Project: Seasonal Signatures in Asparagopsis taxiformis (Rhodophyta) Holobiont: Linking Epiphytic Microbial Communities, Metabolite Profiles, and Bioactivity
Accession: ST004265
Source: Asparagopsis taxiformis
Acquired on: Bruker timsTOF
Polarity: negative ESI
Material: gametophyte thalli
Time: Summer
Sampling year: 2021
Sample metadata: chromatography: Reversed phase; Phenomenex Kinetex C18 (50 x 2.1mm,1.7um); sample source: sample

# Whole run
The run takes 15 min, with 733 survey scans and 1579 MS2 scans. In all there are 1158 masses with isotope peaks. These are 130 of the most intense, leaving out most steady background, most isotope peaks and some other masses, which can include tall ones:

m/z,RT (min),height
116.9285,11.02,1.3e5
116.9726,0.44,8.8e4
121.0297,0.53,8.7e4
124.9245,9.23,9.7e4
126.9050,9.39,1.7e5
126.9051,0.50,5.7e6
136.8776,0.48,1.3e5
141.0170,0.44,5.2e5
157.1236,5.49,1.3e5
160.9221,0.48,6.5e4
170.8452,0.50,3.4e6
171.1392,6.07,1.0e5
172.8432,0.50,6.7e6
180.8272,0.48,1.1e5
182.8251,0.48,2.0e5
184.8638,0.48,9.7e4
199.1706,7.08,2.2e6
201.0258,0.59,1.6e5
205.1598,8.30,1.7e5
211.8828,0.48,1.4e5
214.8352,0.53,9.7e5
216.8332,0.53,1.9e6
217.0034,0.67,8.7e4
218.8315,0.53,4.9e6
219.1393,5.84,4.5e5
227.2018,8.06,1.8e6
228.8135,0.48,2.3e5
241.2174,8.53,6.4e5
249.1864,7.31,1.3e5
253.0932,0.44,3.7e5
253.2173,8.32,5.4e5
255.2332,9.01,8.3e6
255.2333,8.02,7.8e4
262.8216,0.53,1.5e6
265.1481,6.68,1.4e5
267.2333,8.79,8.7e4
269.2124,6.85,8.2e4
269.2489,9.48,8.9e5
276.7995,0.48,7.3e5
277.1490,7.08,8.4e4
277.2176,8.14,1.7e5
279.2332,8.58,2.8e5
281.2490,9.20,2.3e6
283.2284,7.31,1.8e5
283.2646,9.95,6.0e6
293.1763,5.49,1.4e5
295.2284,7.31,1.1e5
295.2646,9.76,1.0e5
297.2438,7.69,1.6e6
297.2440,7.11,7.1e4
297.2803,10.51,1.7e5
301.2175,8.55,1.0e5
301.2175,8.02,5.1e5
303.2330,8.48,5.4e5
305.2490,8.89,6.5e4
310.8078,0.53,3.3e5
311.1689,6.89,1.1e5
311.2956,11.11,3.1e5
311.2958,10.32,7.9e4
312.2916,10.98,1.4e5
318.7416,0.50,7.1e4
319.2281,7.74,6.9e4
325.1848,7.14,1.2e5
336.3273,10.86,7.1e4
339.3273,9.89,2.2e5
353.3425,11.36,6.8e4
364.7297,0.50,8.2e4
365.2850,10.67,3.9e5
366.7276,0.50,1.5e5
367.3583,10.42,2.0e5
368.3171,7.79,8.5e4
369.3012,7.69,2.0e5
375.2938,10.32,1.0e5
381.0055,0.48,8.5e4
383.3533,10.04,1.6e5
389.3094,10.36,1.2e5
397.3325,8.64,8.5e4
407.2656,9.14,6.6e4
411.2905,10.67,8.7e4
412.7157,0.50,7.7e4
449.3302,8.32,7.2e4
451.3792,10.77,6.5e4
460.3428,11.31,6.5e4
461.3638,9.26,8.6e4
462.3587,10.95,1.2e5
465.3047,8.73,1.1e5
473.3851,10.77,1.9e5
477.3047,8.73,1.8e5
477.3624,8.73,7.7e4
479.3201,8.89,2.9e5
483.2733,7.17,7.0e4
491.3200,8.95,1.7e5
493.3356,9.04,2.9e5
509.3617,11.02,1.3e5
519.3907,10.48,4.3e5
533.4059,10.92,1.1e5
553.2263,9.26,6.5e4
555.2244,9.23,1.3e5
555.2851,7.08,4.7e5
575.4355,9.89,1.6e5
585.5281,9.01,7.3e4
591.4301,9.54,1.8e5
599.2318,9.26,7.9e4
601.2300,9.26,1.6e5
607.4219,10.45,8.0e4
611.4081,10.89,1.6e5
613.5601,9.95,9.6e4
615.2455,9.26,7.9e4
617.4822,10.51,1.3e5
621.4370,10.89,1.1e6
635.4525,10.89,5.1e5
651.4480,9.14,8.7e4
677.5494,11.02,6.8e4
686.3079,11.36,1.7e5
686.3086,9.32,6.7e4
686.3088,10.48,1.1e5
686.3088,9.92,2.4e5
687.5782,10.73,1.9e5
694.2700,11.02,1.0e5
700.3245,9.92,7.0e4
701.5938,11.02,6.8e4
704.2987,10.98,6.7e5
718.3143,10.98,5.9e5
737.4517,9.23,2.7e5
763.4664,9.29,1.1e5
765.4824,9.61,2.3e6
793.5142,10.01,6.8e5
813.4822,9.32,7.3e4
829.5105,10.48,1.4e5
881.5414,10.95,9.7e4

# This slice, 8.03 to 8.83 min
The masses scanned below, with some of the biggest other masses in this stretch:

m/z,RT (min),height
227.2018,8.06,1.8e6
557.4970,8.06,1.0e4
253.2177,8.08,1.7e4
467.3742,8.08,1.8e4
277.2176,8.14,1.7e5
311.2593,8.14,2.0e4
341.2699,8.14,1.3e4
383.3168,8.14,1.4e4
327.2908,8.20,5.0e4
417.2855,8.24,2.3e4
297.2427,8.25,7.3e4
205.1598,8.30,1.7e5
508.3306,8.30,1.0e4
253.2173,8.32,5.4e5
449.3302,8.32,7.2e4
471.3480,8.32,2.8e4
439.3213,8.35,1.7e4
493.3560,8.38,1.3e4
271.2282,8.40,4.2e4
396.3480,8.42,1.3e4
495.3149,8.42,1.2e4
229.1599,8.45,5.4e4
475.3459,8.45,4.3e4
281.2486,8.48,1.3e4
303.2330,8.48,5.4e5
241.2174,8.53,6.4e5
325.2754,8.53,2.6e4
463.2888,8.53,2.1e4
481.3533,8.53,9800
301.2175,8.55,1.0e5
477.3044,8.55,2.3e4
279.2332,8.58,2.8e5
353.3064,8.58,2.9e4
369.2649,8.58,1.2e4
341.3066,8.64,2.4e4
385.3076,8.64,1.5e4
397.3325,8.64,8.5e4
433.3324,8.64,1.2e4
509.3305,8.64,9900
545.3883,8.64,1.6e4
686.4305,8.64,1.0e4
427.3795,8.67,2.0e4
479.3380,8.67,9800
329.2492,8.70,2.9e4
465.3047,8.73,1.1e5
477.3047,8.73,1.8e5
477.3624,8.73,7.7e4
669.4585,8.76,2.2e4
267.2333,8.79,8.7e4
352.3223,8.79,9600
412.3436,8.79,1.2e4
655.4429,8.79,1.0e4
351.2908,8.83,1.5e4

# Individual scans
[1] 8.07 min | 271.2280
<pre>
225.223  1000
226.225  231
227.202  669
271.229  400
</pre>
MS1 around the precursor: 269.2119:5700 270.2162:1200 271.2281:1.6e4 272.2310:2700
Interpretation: Ion formula C16H31O3-; adduct and structure open. (p = 1.00).
Peaks: m/z 225.223 C15H29O- loss of CH2O2; m/z 227.202 C14H27O2- loss of C2H4O; m/z 271.229 C16H31O3- (precursor)

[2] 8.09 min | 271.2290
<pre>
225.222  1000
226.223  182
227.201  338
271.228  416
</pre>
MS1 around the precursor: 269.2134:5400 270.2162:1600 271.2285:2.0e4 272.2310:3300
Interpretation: Tentative composition C16H31O3-. (p = 0.89). Likely class: Fatty Acyls.
Peaks: m/z 225.222 C15H29O- loss of CH2O2; m/z 227.201 C14H27O2- loss of C2H4O; m/z 271.228 C16H31O3- (precursor)

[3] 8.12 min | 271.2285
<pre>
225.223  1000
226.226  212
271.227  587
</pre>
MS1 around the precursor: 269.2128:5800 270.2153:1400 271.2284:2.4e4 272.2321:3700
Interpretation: Ion formula C16H31O3-; adduct and structure open. (p = 1.00). Likely class: Fatty Acyls.
Peaks: m/z 225.223 C15H29O- loss of CH2O2; m/z 271.227 C16H31O3- (precursor)

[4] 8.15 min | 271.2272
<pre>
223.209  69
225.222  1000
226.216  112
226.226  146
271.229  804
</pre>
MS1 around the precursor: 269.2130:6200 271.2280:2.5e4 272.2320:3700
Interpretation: Ion formula C16H31O3-; adduct and structure open. (p = 1.00). Likely class: Fatty Acyls.
Peaks: m/z 225.222 C15H29O- loss of CH2O2; m/z 271.229 C16H31O3- (precursor)

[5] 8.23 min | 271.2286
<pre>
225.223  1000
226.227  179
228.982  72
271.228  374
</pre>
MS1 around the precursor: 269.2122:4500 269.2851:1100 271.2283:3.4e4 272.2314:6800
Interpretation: Ion formula C16H31O3-; adduct and structure open. (p = 1.00). Likely class: Fatty Acyls.
Peaks: m/z 225.223 C15H29O- loss of CH2O2; m/z 271.228 C16H31O3- (precursor)

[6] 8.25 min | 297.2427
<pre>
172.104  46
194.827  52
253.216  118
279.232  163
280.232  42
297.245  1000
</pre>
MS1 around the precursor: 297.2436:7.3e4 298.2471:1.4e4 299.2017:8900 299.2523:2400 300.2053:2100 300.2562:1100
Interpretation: Tentative composition C18H33O3-. (p = 0.68).
Peaks: m/z 253.216 C16H29O2- loss of C2H4O; m/z 279.232 C18H31O2- loss of H2O; m/z 297.245 C18H33O3- (precursor)

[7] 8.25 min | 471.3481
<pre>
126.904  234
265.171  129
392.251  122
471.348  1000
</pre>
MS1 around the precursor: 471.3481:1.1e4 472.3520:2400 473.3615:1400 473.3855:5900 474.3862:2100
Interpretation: Ion formula C30H47O4-; adduct and structure open. This scan alone may not settle the call.

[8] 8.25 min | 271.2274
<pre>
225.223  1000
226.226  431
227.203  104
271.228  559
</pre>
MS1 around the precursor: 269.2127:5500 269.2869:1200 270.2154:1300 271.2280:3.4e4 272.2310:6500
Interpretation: Ion formula C16H31O3-; adduct and structure open. (p = 0.91). Likely class: Fatty Acyls.
Peaks: m/z 225.223 C15H29O- loss of CH2O2; m/z 271.228 C16H31O3- (precursor)

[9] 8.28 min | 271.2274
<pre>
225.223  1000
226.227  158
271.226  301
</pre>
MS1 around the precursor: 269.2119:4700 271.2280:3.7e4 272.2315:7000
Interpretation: Ion formula C16H31O3-; adduct and structure open. (p = 1.00). Likely class: Fatty Acyls.
Peaks: m/z 225.223 C15H29O- loss of CH2O2; m/z 271.226 C16H31O3- (precursor)

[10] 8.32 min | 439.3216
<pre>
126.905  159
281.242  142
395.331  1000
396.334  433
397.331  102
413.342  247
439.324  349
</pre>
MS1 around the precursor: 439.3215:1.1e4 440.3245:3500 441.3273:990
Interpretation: Likely formula C29H44O3 ([M-H]-, ion C29H43O3-).

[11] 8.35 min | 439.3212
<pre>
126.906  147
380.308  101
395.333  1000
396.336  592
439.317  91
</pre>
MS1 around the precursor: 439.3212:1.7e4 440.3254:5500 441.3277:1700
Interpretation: Likely formula C29H44O3 ([M-H]-, ion C29H43O3-). (p = 0.97).
Peaks: m/z 380.308 C27H40O-•; m/z 395.333 C28H43O- loss of CO2; m/z 439.317 C29H43O3- (precursor)

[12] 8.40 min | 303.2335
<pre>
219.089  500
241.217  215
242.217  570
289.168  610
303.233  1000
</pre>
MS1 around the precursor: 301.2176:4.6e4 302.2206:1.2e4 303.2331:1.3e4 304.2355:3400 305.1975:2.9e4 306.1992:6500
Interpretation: Tentative composition C20H31O2-. Some main peaks are unassigned, so the spectrum may be mixed.

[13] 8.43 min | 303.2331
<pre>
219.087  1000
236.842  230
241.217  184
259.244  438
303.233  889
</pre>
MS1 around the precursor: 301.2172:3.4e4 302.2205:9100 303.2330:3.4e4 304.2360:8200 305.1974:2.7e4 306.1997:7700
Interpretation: Likely formula C20H32O2 ([M-H]-, ion C20H31O2-).

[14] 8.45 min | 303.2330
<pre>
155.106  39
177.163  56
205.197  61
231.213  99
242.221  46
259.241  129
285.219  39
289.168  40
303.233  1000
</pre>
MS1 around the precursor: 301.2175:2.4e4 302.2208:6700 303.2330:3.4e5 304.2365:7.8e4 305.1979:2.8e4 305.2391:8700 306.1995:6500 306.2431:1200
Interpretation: Tentative composition C20H31O2-. This scan alone may not settle the call.

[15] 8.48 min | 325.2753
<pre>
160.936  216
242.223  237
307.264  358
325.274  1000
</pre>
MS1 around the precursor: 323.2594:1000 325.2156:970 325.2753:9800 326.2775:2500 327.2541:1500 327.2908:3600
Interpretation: Ion formula C20H37O3-; adduct and structure open. This scan alone may not settle the call.

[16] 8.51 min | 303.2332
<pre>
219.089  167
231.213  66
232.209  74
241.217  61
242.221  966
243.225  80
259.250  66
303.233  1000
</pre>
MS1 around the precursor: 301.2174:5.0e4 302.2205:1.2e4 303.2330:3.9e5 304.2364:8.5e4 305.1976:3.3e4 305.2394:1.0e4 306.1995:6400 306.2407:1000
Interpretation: Tentative composition C20H31O2-. This scan alone may not settle the call. Some main peaks are unassigned, so the spectrum may be mixed.

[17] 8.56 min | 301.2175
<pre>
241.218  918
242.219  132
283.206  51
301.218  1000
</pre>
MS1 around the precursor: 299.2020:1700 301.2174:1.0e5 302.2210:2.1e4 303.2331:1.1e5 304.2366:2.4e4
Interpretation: Likely formula C20H30O2 ([M-H]-, ion C20H29O2-).

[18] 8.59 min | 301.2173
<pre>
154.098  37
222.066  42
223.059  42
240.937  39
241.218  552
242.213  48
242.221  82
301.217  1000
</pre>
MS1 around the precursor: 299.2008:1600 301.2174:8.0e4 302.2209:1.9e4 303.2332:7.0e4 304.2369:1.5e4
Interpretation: Tentative composition C20H29O2-. This scan alone may not settle the call.

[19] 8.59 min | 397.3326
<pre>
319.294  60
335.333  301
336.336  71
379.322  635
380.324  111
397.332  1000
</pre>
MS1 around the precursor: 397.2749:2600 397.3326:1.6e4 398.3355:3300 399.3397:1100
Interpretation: Ion formula C24H45O4-; adduct and structure open. (p = 1.00). Likely class: Fatty Acyls.
Peaks: m/z 335.333 C23H43O- loss of CH2O3; m/z 379.322 C24H43O3- loss of H2O; m/z 397.332 C24H45O4- (precursor)

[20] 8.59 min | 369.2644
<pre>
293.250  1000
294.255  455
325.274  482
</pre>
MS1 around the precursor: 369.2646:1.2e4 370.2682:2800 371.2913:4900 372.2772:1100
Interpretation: Ion formula C21H37O5-; adduct and structure open. (p = 0.94).
Peaks: m/z 293.250 C19H33O2- loss of C2H4O3; m/z 325.274 C20H37O3- loss of CO2

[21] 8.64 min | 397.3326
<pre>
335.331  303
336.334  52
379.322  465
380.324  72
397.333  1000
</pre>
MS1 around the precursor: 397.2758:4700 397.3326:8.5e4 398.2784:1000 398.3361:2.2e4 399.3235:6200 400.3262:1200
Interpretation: Likely formula C24H46O4 ([M-H]-, ion C24H45O4-). (p = 0.98). Likely class: Fatty Acyls.
Peaks: m/z 335.331 C23H43O- loss of CH2O3; m/z 379.322 C24H43O3- loss of H2O; m/z 397.333 C24H45O4- (precursor)
Structure candidates for C24H46O4 [M-H]-, most likely first: Tetracosanedioic acid, O=C(O)CCCCCCCCCCCCCCCCCCCCCCC(=O)O: 16%; 10,13-dimethyldocosanedioic acid, CC(CCCCCCCCC(=O)O)CCC(C)CCCCCCCCC(=O)O: 5%; not listed: 79%

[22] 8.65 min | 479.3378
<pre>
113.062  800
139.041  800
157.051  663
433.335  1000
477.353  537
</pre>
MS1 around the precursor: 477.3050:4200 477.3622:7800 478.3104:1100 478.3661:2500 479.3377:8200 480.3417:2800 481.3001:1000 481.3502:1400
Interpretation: Tentative composition C28H47O6-. This scan alone may not settle the call.

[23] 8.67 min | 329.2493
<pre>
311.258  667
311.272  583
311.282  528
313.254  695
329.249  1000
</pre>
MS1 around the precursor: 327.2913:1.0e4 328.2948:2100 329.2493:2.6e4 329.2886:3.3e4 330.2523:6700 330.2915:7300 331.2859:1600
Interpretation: Tentative composition C22H33O2-. The spectrum may be mixed.

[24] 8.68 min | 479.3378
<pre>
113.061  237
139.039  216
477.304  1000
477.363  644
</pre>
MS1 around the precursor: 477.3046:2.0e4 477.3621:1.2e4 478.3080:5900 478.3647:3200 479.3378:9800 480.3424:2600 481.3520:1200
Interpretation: Tentative composition C28H47O6-.

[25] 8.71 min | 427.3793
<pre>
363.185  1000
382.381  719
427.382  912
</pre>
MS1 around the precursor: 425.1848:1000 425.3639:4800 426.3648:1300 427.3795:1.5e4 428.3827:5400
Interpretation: Tentative composition C26H51O4-. This scan alone may not settle the call.

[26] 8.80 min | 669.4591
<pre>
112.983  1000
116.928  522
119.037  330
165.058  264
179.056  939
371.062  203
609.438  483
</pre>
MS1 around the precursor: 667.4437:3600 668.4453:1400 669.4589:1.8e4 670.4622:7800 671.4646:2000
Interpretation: Tentative composition C37H65O10-. This scan alone may not settle the call. Some main peaks are unassigned, so the spectrum may be mixed.

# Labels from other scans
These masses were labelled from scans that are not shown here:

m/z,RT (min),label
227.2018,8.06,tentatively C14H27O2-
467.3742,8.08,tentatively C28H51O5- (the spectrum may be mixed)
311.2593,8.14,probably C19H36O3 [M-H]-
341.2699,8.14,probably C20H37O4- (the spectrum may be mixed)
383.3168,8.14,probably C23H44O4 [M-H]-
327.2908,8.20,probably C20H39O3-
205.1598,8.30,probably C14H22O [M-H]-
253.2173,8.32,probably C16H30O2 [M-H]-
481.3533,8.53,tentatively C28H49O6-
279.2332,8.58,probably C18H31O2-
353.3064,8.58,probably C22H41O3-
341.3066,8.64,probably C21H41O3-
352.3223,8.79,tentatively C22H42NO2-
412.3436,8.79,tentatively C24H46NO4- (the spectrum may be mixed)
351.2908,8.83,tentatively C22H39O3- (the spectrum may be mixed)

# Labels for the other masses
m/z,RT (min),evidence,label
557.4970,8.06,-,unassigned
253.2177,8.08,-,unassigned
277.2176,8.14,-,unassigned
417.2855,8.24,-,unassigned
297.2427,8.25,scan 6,tentatively C18H33O3-
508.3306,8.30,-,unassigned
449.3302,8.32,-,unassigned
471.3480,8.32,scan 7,probably C30H47O4-
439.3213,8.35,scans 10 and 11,probably C29H44O3 [M-H]-
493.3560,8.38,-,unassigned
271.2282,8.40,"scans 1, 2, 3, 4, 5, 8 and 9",C16H31O3-
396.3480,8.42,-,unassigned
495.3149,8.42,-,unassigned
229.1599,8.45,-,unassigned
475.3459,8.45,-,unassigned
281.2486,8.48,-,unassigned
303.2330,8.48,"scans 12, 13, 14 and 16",probably C20H32O2 [M-H]-
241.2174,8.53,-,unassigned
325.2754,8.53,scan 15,probably C20H37O3-
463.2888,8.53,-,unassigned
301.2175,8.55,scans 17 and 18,probably C20H30O2 [M-H]-
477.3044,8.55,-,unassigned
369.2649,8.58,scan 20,C21H37O5-
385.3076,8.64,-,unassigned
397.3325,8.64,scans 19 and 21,probably C24H46O4 [M-H]-
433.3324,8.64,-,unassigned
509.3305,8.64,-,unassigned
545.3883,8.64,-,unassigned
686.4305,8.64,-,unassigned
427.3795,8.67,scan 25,tentatively C26H51O4-
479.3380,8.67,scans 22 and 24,tentatively C28H47O6-
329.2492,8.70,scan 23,tentatively C22H33O2- (the spectrum may be mixed)
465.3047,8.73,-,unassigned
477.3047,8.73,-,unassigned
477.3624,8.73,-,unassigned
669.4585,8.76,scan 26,tentatively C37H65O10- (the spectrum may be mixed)
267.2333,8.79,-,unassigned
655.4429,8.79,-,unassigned